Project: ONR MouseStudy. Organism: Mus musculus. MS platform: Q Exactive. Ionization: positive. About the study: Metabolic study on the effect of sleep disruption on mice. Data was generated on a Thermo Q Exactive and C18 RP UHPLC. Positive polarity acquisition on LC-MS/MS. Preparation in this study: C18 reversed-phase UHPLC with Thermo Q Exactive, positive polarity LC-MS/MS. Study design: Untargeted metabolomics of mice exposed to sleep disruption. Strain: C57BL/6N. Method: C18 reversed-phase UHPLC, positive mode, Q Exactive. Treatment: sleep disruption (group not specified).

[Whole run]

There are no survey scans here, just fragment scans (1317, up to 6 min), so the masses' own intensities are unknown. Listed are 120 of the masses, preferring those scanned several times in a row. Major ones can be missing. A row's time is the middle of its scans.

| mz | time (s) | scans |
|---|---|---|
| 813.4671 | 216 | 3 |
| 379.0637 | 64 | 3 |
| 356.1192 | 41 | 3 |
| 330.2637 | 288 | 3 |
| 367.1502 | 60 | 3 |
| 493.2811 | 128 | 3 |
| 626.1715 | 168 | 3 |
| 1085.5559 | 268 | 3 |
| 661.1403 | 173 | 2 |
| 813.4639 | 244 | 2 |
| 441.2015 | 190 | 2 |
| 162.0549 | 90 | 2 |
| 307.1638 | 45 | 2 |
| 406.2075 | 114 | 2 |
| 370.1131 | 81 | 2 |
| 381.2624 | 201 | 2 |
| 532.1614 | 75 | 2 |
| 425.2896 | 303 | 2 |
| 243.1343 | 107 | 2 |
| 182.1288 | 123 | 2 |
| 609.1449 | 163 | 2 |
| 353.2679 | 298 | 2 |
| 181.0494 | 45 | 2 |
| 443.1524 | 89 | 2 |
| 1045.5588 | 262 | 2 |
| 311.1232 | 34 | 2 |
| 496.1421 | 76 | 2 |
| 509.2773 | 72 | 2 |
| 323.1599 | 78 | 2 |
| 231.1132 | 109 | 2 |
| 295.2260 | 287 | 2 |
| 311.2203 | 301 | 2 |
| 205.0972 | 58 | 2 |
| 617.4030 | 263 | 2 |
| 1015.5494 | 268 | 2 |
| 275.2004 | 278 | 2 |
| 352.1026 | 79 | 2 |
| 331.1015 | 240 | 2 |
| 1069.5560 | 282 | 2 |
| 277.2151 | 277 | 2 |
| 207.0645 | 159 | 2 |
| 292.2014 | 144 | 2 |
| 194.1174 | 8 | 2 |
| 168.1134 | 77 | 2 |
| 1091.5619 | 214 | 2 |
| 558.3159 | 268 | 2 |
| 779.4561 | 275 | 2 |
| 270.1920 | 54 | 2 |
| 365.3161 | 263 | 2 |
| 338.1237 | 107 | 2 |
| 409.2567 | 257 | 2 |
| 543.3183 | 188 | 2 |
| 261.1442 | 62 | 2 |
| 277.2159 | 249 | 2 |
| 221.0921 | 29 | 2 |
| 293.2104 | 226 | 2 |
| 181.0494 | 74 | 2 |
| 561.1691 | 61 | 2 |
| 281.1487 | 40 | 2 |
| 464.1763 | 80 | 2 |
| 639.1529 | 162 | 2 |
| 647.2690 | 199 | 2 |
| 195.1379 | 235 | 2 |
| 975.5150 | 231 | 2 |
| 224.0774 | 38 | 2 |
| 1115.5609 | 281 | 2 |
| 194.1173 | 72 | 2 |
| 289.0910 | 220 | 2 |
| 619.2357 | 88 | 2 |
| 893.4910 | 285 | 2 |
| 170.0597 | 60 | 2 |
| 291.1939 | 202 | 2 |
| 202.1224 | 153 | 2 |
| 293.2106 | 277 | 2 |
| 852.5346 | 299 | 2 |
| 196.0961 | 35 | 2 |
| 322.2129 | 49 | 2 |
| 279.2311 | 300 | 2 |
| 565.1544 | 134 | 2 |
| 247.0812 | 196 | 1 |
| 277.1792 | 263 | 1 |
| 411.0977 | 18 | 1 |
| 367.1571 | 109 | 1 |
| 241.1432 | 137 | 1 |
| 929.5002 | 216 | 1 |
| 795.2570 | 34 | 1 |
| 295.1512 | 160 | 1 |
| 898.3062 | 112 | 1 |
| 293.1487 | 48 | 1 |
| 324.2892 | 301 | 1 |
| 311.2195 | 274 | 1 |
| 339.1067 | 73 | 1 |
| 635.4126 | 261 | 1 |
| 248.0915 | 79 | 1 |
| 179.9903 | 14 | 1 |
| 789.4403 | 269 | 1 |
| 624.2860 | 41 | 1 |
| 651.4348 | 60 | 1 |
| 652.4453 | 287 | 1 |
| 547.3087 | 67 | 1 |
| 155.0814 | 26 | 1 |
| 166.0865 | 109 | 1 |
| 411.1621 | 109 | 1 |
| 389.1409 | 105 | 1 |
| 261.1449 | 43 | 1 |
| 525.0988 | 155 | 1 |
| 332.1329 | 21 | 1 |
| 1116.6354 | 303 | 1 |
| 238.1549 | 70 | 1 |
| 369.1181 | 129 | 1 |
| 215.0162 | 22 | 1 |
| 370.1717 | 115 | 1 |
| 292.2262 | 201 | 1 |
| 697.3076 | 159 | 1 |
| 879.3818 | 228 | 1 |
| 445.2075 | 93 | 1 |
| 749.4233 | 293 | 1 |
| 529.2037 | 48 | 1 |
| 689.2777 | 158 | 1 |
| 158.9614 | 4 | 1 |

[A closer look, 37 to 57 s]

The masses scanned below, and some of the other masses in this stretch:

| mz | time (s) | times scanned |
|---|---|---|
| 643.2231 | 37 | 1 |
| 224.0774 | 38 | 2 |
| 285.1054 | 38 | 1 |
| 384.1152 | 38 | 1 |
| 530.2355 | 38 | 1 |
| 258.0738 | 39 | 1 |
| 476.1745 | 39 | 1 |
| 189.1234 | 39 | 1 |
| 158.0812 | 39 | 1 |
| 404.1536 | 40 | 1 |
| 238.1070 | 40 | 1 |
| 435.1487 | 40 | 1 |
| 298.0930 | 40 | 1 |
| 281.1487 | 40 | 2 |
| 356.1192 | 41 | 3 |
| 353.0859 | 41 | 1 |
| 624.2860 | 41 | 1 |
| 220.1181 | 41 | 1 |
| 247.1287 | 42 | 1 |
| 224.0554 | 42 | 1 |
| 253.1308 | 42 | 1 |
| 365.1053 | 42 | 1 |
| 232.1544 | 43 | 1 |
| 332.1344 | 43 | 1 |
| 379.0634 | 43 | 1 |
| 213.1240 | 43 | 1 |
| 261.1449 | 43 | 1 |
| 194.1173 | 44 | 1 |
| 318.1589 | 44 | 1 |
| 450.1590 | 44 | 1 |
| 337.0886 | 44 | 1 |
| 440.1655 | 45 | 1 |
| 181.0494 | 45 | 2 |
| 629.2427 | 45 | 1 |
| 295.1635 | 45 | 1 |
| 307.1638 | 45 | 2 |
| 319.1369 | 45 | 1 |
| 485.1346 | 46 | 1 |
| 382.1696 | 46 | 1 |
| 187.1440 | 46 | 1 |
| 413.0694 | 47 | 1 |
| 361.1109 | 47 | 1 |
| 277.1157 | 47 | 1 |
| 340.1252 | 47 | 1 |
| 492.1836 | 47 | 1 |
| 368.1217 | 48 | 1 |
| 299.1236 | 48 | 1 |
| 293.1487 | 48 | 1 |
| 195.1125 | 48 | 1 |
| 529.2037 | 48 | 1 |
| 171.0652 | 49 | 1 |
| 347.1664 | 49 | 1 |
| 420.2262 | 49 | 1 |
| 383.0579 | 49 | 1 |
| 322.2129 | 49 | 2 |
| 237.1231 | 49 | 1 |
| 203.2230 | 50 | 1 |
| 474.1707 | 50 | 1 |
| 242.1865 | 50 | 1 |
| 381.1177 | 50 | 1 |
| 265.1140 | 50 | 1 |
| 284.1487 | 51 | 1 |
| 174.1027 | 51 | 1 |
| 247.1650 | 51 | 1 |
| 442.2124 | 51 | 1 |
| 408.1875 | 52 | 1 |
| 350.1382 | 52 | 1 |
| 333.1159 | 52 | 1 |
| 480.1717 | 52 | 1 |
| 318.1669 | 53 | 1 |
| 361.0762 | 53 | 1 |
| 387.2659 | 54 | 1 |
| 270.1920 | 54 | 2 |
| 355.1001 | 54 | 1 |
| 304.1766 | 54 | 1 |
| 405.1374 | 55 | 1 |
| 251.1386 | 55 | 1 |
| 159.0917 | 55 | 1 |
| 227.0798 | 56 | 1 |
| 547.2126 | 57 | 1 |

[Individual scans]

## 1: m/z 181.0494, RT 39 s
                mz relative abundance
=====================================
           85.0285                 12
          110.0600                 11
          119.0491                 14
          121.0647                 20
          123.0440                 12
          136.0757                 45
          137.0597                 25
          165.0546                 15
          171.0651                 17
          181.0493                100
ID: Losses from the precursor: CO2 to 137.0597. Fragments: 137.0597 C8H9O2+, 123.0440 C7H7O2+, 119.0491 C8H7O+, 85.0285 C4H5O2+. Ion formula C9H9O4+; adduct and structure open.

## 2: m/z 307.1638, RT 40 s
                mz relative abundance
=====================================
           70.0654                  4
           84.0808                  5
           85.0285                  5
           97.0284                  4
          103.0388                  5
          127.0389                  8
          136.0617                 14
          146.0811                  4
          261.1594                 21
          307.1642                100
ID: Losses from the precursor: CH2O2 to 261.1594. Small ions: 146.0811 C6H12NO3+, 103.0388 C4H7O3+, 85.0285 C4H5O2+, 84.0808 C5H10N+, 70.0654 C4H8N+. Formula: undetermined. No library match.

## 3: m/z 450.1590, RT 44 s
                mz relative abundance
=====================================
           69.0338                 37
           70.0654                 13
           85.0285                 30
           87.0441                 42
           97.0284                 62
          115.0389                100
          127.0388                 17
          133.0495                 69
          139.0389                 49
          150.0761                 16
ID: Assigned ions: 139.0389 C7H7O3+, 133.0495 C5H9O4+, 115.0389 C5H7O3+, 97.0284 C5H5O2+, 87.0441 C4H7O2+, 69.0338 C4H5O+. Ion C18H28NO12+, likely [M+NH4]+ of C18H24O12; structure open.
Ranked candidates for C18H24O12 [M+NH4]+:
  Apiosylglucosyl 4-hydroxybenzoate, O=C(OC1OC(COC2OCC(O)(CO)C2O)C(O)C(O)C1O)c1ccc(O)cc1 (24%)
  O=C(O)c1ccc(OC2OC(COC3OCC(O)(CO)C3O)C(O)C(O)C2O)cc1 (10%)
  O=C(O)c1ccc(OC2OC(CO)C(O)C(O)C2OC2OCC(O)(CO)C2O)cc1 (in silico) (5%)
  something else (61%)

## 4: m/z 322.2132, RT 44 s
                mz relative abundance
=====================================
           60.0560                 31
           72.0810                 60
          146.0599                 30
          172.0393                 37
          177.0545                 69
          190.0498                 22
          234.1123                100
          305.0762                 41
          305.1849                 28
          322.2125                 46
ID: Assigned product ions: 234.1123 C13H16NO3+, 177.0545 C10H9O3+, 72.0810 C4H10N+. Ion C17H28N3O3+, likely [M+H]+ of C17H27N3O3; structure open.
Ranked candidates for C17H27N3O3 [M+H]+:
  COc1cc(C=CC(=O)NCCCCNCCCN)ccc1O (22%)
  COc1cc(C=CC(=O)NCCCNCCCCN)ccc1O (in silico) (11%)
  something else (67%)

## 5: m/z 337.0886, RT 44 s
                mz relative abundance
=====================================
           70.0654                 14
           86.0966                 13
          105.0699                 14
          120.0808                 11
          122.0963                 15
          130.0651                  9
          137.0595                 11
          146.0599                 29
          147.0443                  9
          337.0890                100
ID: Small ions: 122.0963 C8H12N+, 120.0808 C8H10N+, 105.0699 C8H9+, 86.0966 C5H12N+, 70.0654 C4H8N+. Formula candidates: C11H17N2O10+, score 0.14. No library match.

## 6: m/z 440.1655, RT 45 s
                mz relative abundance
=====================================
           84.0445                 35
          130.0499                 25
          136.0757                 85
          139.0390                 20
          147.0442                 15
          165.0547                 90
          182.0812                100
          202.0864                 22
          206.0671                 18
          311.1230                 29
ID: Assigned product ions: 311.1230 C14H19N2O6+, 182.0812 C9H12NO3+, 165.0547 C9H9O3+, 136.0757 C8H10NO+, 130.0499 C5H8NO3+, 84.0445 C4H6NO+. Ion C19H26N3O9+, likely [M+H]+ of C19H25N3O9; structure open. Likely class: Carboxylic acids and derivatives.
Ranked candidates for C19H25N3O9 [M+H]+:
  NC(CCC(=O)NC(CCC(=O)NC(Cc1ccc(O)cc1)C(=O)O)C(=O)O)C(=O)O (in silico) (15%)
  NC(CCC(=O)NC(CCC(=O)O)C(=O)NC(Cc1ccc(O)cc1)C(=O)O)C(=O)O (in silico) (3%)
  something else (82%)

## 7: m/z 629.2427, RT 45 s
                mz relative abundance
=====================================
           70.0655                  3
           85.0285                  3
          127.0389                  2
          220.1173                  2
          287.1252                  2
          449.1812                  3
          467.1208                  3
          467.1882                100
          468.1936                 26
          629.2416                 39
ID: Ion C27H42NaO15+, likely [M+Na]+ of C27H42O15; structure open.

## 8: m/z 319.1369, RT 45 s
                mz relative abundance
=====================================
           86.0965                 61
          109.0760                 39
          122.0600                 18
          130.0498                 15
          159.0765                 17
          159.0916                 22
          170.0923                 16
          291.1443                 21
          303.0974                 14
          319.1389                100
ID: Small ions: 159.0916 C10H11N2+, 130.0498 C5H8NO3+, 109.0760 C6H9N2+, 86.0965 C5H12N+. Formula: undetermined. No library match.

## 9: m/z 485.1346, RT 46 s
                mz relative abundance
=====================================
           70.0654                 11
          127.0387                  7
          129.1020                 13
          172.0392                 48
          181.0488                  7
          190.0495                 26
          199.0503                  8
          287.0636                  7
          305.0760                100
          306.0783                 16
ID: Small ions: 70.0654 C4H8N+. Formula: undetermined. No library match.

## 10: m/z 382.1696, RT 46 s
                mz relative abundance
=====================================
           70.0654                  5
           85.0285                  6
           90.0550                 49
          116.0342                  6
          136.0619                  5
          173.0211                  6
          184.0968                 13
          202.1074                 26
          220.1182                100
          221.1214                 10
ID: Losses from the precursor: C6H10O5 to 220.1182, C6H12O6 to 202.1074. Assigned product ions: 220.1182 C9H18NO5+, 202.1074 C9H16NO4+, 184.0968 C9H14NO3+, 116.0342 C4H6NO3+, 90.0550 C3H8NO2+, 85.0285 C4H5O2+. Tentatively CC(C)(COC1OC(CO)C(O)C(O)C1O)C(O)C(=O)NCCC(=O)O or a related isomer (C15H27NO10, [M+H]+).
Ranked candidates for C15H27NO10 [M+H]+:
  CC(C)(COC1OC(CO)C(O)C(O)C1O)C(O)C(=O)NCCC(=O)O (22%)
  something else (78%)

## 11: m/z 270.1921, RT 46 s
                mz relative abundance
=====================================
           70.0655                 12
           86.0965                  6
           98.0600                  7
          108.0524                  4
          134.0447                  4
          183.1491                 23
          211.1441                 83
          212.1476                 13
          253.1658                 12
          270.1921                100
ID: Losses from the precursor: NH3 to 253.1658. Assigned product ions: 253.1658 C12H21N4O2+, 211.1441 C11H19N2O2+, 183.1491 C10H19N2O+, 98.0600 C5H8NO+, 86.0965 C5H12N+, 70.0655 C4H8N+. Tentatively cyclo(L-Leu-Arg), CC(C)CC1NC(=O)C(CCCNC(=N)N)NC1=O or a related isomer (C12H23N5O2, [M+H]+). Likely class: Carboxylic acids and derivatives.
Ranked candidates for C12H23N5O2 [M+H]+:
  cyclo(L-Leu-Arg), CC(C)CC1NC(=O)C(CCCNC(=N)N)NC1=O (36%)
  CCC(C)C1NC(=O)C(CCCNC(=N)N)NC1=O (in silico) (8%)
  something else (56%)

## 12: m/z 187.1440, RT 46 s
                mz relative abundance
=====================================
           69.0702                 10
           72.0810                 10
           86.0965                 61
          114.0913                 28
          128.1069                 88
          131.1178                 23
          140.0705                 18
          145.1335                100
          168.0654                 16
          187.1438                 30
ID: [M+H]+, C9H18N2O2, CC(=O)NCCCCCNC(C)=O, N-(5-acetamidopentyl)acetamide [level 2] A positional isomer or stereoisomer could give the same spectrum. Class: Carboxylic acids and derivatives.

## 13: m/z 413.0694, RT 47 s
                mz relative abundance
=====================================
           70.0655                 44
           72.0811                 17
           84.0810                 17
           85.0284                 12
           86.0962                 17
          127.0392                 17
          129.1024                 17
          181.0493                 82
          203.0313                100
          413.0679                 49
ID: Formula candidates: C11H18N4O11P+, score 0.52. Top candidate: [M+H]+ of C11H17N4O11P. Assuming C11H18N4O11P+: assigned product ions: 203.0313 C4H12O7P+, 129.1024 C6H13N2O+, 86.0962 C5H12N+, 84.0810 C5H10N+, 72.0811 C4H10N+, 70.0655 C4H8N+. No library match.

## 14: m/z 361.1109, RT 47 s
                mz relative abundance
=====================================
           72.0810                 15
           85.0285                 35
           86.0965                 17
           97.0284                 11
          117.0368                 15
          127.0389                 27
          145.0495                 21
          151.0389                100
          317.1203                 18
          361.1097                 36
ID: Losses from the precursor: CO2 to 317.1203. Small ions: 86.0965 C5H12N+, 85.0285 C4H5O2+, 72.0810 C4H10N+. Formula: undetermined. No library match.

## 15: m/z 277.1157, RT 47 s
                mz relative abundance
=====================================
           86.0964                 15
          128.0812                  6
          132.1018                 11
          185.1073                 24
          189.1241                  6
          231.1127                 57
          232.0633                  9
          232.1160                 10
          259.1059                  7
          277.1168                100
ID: Peaks explained: 231.1127 C13H15N2O2+, 185.1073 C12H13N2+, 86.0964 C5H12N+. Ion C14H17N2O4+, likely [M+H]+ of C14H16N2O4; structure open. Likely class: Carboxylic acids and derivatives.

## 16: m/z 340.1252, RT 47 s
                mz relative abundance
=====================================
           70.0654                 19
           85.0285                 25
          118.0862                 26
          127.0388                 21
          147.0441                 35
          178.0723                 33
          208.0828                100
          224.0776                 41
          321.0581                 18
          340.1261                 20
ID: Losses from the precursor: C5H8O4 to 208.0828, C6H10O5 to 178.0723. Small ions: 118.0862 C5H12NO2+, 85.0285 C4H5O2+, 70.0654 C4H8N+. Formula: undetermined. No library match.

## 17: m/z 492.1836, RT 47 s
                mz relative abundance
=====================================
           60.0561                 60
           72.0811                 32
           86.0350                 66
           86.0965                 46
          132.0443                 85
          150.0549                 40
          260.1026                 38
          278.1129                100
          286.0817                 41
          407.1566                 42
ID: Ion formula probably C20H26N7O8+. This ion alone may not settle the call.

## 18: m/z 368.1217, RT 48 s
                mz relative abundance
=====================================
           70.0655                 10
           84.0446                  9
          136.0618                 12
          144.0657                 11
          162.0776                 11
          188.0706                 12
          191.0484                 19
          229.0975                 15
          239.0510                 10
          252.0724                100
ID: Fragment formulas: 252.0724 C9H10N5O4+, 229.0975 C13H13N2O2+, 188.0706 C11H10NO2+, 162.0776 C7H8N5+, 144.0657 C6H10NO3+, 136.0618 C5H6N5+. Ion C14H18N5O7+, likely [M+H]+ of C14H17N5O7; structure open. Likely class: Purine nucleosides.
Ranked candidates for C14H17N5O7 [M+H]+:
  O=C(O)CC(Nc1ncnc2c1ncn2C1CC(O)C(CO)O1)C(=O)O (in silico) (20%)
  something else (80%)

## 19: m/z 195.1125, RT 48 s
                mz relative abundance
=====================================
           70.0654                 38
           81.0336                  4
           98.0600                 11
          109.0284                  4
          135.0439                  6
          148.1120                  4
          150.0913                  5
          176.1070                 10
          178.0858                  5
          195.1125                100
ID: Assigned ions: 135.0439 C8H7O2+, 98.0600 C5H8NO+, 70.0654 C4H8N+. Ion formula C10H15N2O2+; adduct and structure open.

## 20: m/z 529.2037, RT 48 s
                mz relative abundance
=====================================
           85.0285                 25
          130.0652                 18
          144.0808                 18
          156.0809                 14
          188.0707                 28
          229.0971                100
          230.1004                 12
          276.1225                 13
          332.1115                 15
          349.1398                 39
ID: Losses from the precursor: C6H12O6 to 349.1398. Assigned product ions: 349.1398 C17H21N2O6+, 229.0971 C13H13N2O2+, 188.0707 C11H10NO2+, 144.0808 C10H10N+, 130.0652 C9H8N+, 85.0285 C4H5O2+. Ion C23H33N2O12+, likely [M+H]+ of C23H32N2O12; structure open.

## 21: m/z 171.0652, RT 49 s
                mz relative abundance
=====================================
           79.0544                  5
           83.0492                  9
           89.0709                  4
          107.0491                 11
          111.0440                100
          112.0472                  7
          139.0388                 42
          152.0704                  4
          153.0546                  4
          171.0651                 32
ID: Peaks explained: 139.0388 C7H7O3+, 111.0440 C6H7O2+, 107.0491 C7H7O+, 83.0492 C5H7O+. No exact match. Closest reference: 2,6-Dimethoxy-4-methylphenol, COc1cc(C)cc(OC)c1O ([M+H]+ 169.0859), shifted by +1.9793 (+O -CH2). Formula C8H10O4, [M+H]+. The link is tentative.

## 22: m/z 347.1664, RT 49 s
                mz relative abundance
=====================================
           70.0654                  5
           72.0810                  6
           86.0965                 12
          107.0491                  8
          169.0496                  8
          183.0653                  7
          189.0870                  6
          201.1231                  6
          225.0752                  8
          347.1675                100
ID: Small ions: 86.0965 C5H12N+, 72.0810 C4H10N+, 70.0654 C4H8N+. Formula: undetermined. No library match.

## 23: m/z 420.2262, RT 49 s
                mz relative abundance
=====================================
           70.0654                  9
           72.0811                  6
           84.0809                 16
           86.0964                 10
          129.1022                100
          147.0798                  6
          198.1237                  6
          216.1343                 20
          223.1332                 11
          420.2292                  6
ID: Small ions: 86.0964 C5H12N+, 84.0809 C5H10N+, 72.0811 C4H10N+, 70.0654 C4H8N+. Formula: undetermined. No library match.

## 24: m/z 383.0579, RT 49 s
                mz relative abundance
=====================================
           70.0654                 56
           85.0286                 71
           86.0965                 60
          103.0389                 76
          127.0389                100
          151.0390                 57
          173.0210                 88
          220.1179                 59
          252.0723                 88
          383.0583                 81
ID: Small ions: 103.0389 C4H7O3+, 86.0965 C5H12N+, 85.0286 C4H5O2+, 70.0654 C4H8N+. Formula: undetermined. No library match.

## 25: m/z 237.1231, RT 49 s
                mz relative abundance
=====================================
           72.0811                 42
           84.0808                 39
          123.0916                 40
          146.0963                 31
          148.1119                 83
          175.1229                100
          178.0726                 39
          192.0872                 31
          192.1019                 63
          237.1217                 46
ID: Assigned ions: 175.1229 C11H15N2+, 148.1119 C10H14N+. Ion formula C12H17N2O3+; adduct and structure open.

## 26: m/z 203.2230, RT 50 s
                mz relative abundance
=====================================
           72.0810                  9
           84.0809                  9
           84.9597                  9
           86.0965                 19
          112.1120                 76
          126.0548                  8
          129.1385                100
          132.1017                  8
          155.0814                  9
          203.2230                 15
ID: C10H26N4, seen as [M+H]+; assigned to Spermine, NCCCNCCCCNCCCN. Likely class: Organonitrogen compounds. A better scan would help confirm this.
Ranked candidates for C10H26N4 [M+H]+:
  Spermine, NCCCNCCCCNCCCN (91%)
  something else (9%)

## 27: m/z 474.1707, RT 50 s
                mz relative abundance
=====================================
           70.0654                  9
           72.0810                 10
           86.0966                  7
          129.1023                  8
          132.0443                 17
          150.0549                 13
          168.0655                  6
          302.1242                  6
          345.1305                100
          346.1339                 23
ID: Losses from the precursor: C5H7NO3 to 345.1305. Peaks explained: 345.1305 C15H17N6O4+, 150.0549 C8H8NO2+, 132.0443 C8H6NO+, 72.0810 C4H10N+. [M+H]+ of C20H23N7O7; best candidate, uncertain: Folinic acid, Nc1nc(=O)c2c([nH]1)NCC(CNc1ccc(C(=O)NC(CCC(=O)O)C(=O)O)cc1)N2C=O.
Ranked candidates for C20H23N7O7 [M+H]+:
  Folinic acid, Nc1nc(=O)c2c([nH]1)NCC(CNc1ccc(C(=O)NC(CCC(=O)O)C(=O)O)cc1)N2C=O (57%)
  CN1C(=O)c2nc(N)nc(=O)n2CC1CNc1ccc(C(=O)NC(CCC(=O)O)C(=O)O)cc1 (9%)
  Nc1nc(O)c2c(n1)NC(CNc1ccc(C(=O)NC(CCC(=O)O)C(=O)O)cc1)CN2C=O (8%)
  10-Formyltetrahydrofolate, Nc1nc2c(c(=O)[nH]1)NC(CN(C=O)c1ccc(C(=O)NC(CCC(=O)O)C(=O)O)cc1)CN2 (7%)
  something else (19%)

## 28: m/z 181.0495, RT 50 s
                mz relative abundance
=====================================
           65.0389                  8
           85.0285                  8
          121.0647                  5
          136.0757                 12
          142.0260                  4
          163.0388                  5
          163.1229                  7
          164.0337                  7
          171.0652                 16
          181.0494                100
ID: Losses from the precursor: H2O to 163.0388. Fragments: 163.0388 C9H7O3+, 85.0285 C4H5O2+, 65.0389 C5H5+. Ion formula C9H9O4+; adduct and structure open.

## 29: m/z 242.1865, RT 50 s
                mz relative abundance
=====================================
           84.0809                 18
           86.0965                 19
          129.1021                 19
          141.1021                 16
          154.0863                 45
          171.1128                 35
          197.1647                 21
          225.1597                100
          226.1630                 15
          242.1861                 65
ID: Losses from the precursor: NH3 to 225.1597, CH3NO to 197.1647. Ion formula probably C12H24N3O2+. A better scan would help confirm this.

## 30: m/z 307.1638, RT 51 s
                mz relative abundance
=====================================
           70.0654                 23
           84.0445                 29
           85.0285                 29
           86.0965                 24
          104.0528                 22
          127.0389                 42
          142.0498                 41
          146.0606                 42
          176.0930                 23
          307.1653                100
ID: Small ions: 142.0498 C6H8NO3+, 86.0965 C5H12N+, 85.0285 C4H5O2+, 84.0445 C4H6NO+, 70.0654 C4H8N+. Formula candidates: C16H23N2O4+, score 0.37. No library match.

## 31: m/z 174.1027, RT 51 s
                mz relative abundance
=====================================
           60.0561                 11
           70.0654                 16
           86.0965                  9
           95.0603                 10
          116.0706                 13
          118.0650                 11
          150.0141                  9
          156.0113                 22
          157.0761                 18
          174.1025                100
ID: Losses from the precursor: NH3 to 157.0761. Ion formula probably C10H12N3+. This spectrum alone may not be enough to confirm it.

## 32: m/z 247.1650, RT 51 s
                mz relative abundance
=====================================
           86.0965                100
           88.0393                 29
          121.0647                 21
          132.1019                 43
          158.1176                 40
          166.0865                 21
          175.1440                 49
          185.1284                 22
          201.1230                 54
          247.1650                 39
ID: Assigned ions: 201.1230 C9H17N2O3+, 86.0965 C5H12N+. Ion C11H23N2O4+, likely [M+H]+ of C11H22N2O4; structure open. Likely class: Carboxylic acids and derivatives.

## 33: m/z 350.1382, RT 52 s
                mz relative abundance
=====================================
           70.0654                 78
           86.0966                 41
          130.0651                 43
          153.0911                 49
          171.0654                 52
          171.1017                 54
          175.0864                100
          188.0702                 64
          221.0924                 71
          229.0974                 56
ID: Formula candidates: C13H24N3O6S+, score 0.50. Top candidate: [M+H]+ of C13H23N3O6S. Assuming C13H24N3O6S+: fragment formulas: 221.0924 C11H13N2O3+, 188.0702 C11H10NO2+, 175.0864 C10H11N2O+, 171.1017 C9H15O3+, 171.0654 C8H11O4+, 70.0654 C4H8N+. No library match.

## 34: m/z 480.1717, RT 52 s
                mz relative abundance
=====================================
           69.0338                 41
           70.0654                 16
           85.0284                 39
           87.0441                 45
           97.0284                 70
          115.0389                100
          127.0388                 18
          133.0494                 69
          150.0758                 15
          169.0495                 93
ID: Peaks explained: 169.0495 C8H9O4+, 115.0389 C5H7O3+, 97.0284 C5H5O2+. Ion C19H30NO13+, likely [M+NH4]+ of C19H26O13; structure open.

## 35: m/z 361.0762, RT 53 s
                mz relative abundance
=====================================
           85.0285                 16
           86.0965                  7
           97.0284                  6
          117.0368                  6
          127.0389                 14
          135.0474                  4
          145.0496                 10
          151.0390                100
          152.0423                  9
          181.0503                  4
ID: Ion formula C13H14N4NaO7+; adduct and structure open. This ion alone may not settle the call.

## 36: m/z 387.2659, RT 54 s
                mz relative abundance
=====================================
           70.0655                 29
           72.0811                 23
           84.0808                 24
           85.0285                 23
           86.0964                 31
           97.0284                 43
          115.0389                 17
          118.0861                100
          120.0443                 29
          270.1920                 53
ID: Small ions: 118.0861 C5H12NO2+, 86.0964 C5H12N+, 84.0808 C5H10N+, 72.0811 C4H10N+, 70.0655 C4H8N+. Formula: undetermined. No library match.

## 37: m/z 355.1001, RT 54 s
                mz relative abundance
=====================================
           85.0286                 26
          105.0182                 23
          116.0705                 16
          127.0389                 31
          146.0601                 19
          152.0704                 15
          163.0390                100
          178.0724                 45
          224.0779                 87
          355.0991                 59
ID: Small ions: 116.0705 C5H10NO2+, 105.0182 C3H5O4+, 85.0286 C4H5O2+. Formula: undetermined. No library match.

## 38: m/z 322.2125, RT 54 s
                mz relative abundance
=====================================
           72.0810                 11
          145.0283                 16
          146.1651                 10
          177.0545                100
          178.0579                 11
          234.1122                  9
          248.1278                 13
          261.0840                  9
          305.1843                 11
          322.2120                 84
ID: Assigned product ions: 248.1278 C14H18NO3+, 177.0545 C10H9O3+, 145.0283 C9H5O2+. Ion C17H28N3O3+, likely [M+H]+ of C17H27N3O3; structure open.

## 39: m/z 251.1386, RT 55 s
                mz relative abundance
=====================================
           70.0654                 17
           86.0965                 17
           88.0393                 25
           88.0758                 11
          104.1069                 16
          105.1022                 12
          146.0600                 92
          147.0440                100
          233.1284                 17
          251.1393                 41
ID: Assigned product ions: 147.0440 C9H7O2+, 146.0600 C9H8NO+, 88.0393 C3H6NO2+, 70.0654 C4H8N+. Ion C13H19N2O3+, likely [M+H]+ of C13H18N2O3; structure open. Likely class: Cinnamic acids and derivatives.
Ranked candidates for C13H18N2O3 [M+H]+:
  1-Coumaroyl-2-hydroxyputrescine, NCCC(O)CNC(=O)C=Cc1ccc(O)cc1 (32%)
  something else (68%)

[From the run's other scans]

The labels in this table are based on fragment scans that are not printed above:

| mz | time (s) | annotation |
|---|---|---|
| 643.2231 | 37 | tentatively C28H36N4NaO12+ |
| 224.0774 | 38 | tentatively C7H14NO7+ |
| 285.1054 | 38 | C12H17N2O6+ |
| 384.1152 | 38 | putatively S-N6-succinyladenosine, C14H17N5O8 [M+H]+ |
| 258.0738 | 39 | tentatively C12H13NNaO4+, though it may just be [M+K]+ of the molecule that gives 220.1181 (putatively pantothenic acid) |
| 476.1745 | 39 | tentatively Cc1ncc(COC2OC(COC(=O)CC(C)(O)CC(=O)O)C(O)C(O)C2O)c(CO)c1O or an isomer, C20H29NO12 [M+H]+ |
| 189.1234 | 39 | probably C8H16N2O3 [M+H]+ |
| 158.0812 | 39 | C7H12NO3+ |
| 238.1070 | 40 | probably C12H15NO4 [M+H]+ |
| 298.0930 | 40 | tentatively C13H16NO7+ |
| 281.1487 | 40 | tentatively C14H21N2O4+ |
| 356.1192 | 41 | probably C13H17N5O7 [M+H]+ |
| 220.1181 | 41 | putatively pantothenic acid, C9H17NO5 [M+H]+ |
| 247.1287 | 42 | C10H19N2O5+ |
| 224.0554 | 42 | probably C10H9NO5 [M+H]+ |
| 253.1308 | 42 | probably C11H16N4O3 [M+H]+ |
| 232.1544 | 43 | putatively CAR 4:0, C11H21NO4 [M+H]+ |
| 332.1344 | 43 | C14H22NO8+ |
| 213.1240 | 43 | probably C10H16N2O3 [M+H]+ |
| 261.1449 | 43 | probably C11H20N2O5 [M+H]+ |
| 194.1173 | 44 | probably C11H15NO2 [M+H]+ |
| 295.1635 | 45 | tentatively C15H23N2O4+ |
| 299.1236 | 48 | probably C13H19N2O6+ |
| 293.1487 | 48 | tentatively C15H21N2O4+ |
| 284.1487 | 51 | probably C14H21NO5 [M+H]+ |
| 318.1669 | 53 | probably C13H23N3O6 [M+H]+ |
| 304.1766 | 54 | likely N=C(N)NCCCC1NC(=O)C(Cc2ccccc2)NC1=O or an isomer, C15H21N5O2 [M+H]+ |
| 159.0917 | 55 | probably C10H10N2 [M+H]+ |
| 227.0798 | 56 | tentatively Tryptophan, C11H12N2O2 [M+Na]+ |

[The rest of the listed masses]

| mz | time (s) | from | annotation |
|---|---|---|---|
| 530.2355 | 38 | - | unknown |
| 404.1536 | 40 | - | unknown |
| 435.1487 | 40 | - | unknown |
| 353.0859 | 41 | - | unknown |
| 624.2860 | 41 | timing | probably [M+NH4]+ of the molecule that gives 629.2427 (C27H42O15) |
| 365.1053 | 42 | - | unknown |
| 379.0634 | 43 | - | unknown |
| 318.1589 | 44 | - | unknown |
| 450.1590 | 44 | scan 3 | probably C18H24O12 [M+NH4]+ |
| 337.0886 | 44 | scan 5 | unknown |
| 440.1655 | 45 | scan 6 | probably C19H25N3O9 [M+H]+ |
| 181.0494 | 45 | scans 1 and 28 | probably C9H9O4+ |
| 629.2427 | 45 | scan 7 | probably C27H42O15 [M+Na]+ |
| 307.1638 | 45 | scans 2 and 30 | unknown |
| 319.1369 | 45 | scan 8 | unknown |
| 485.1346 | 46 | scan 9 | unknown |
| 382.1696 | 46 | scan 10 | tentatively CC(C)(COC1OC(CO)C(O)C(O)C1O)C(O)C(=O)NCCC(=O)O or an isomer, C15H27NO10 [M+H]+ |
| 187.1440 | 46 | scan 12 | putatively N-(5-acetamidopentyl)acetamide, C9H18N2O2 [M+H]+ |
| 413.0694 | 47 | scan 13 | unknown |
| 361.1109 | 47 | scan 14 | unknown |
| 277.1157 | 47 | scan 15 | probably C14H16N2O4 [M+H]+ |
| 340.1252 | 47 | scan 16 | unknown |
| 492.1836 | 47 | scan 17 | tentatively C20H26N7O8+ |
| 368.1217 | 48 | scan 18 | probably C14H17N5O7 [M+H]+ |
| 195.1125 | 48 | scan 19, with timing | probably [M+H-H2O]+ of the molecule that gives 213.1240 (C10H16N2O3) |
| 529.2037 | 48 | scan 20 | probably C23H32N2O12 [M+H]+ |
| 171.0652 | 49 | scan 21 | probably C8H10O4 [M+H]+ |
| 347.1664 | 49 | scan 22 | unknown |
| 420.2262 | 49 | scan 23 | unknown |
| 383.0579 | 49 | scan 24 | unknown |
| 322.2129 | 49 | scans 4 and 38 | probably C17H27N3O3 [M+H]+ |
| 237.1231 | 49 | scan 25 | C12H17N2O3+ |
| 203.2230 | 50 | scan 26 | likely Spermine, C10H26N4 [M+H]+ |
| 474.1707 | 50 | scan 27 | tentatively Folinic acid, C20H23N7O7 [M+H]+ |
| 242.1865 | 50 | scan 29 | tentatively C12H24N3O2+ |
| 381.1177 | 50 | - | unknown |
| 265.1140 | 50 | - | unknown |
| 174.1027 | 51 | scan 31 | tentatively C10H12N3+ |
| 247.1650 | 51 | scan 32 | probably C11H22N2O4 [M+H]+ |
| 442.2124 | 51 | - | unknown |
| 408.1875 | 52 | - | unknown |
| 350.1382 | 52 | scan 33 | unknown |
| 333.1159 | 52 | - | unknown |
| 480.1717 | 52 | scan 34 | probably C19H26O13 [M+NH4]+ |
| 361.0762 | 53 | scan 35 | probably C13H14N4NaO7+ |
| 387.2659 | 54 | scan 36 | unknown |
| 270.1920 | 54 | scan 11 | tentatively cyclo(L-Leu-Arg) or an isomer, C12H23N5O2 [M+H]+ |
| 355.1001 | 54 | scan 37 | unknown |
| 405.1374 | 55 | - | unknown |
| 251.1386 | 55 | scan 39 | probably C13H18N2O3 [M+H]+ |
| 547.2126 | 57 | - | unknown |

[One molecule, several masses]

- At 43 s, 2 masses probably come from one molecule, C10H16N2O3: 213.1240 [M+H]+ and 195.1125 [M+H-H2O]+.
- At 45 s, 2 masses probably come from one molecule, C27H42O15: 629.2427 [M+Na]+ and 624.2860 [M+NH4]+.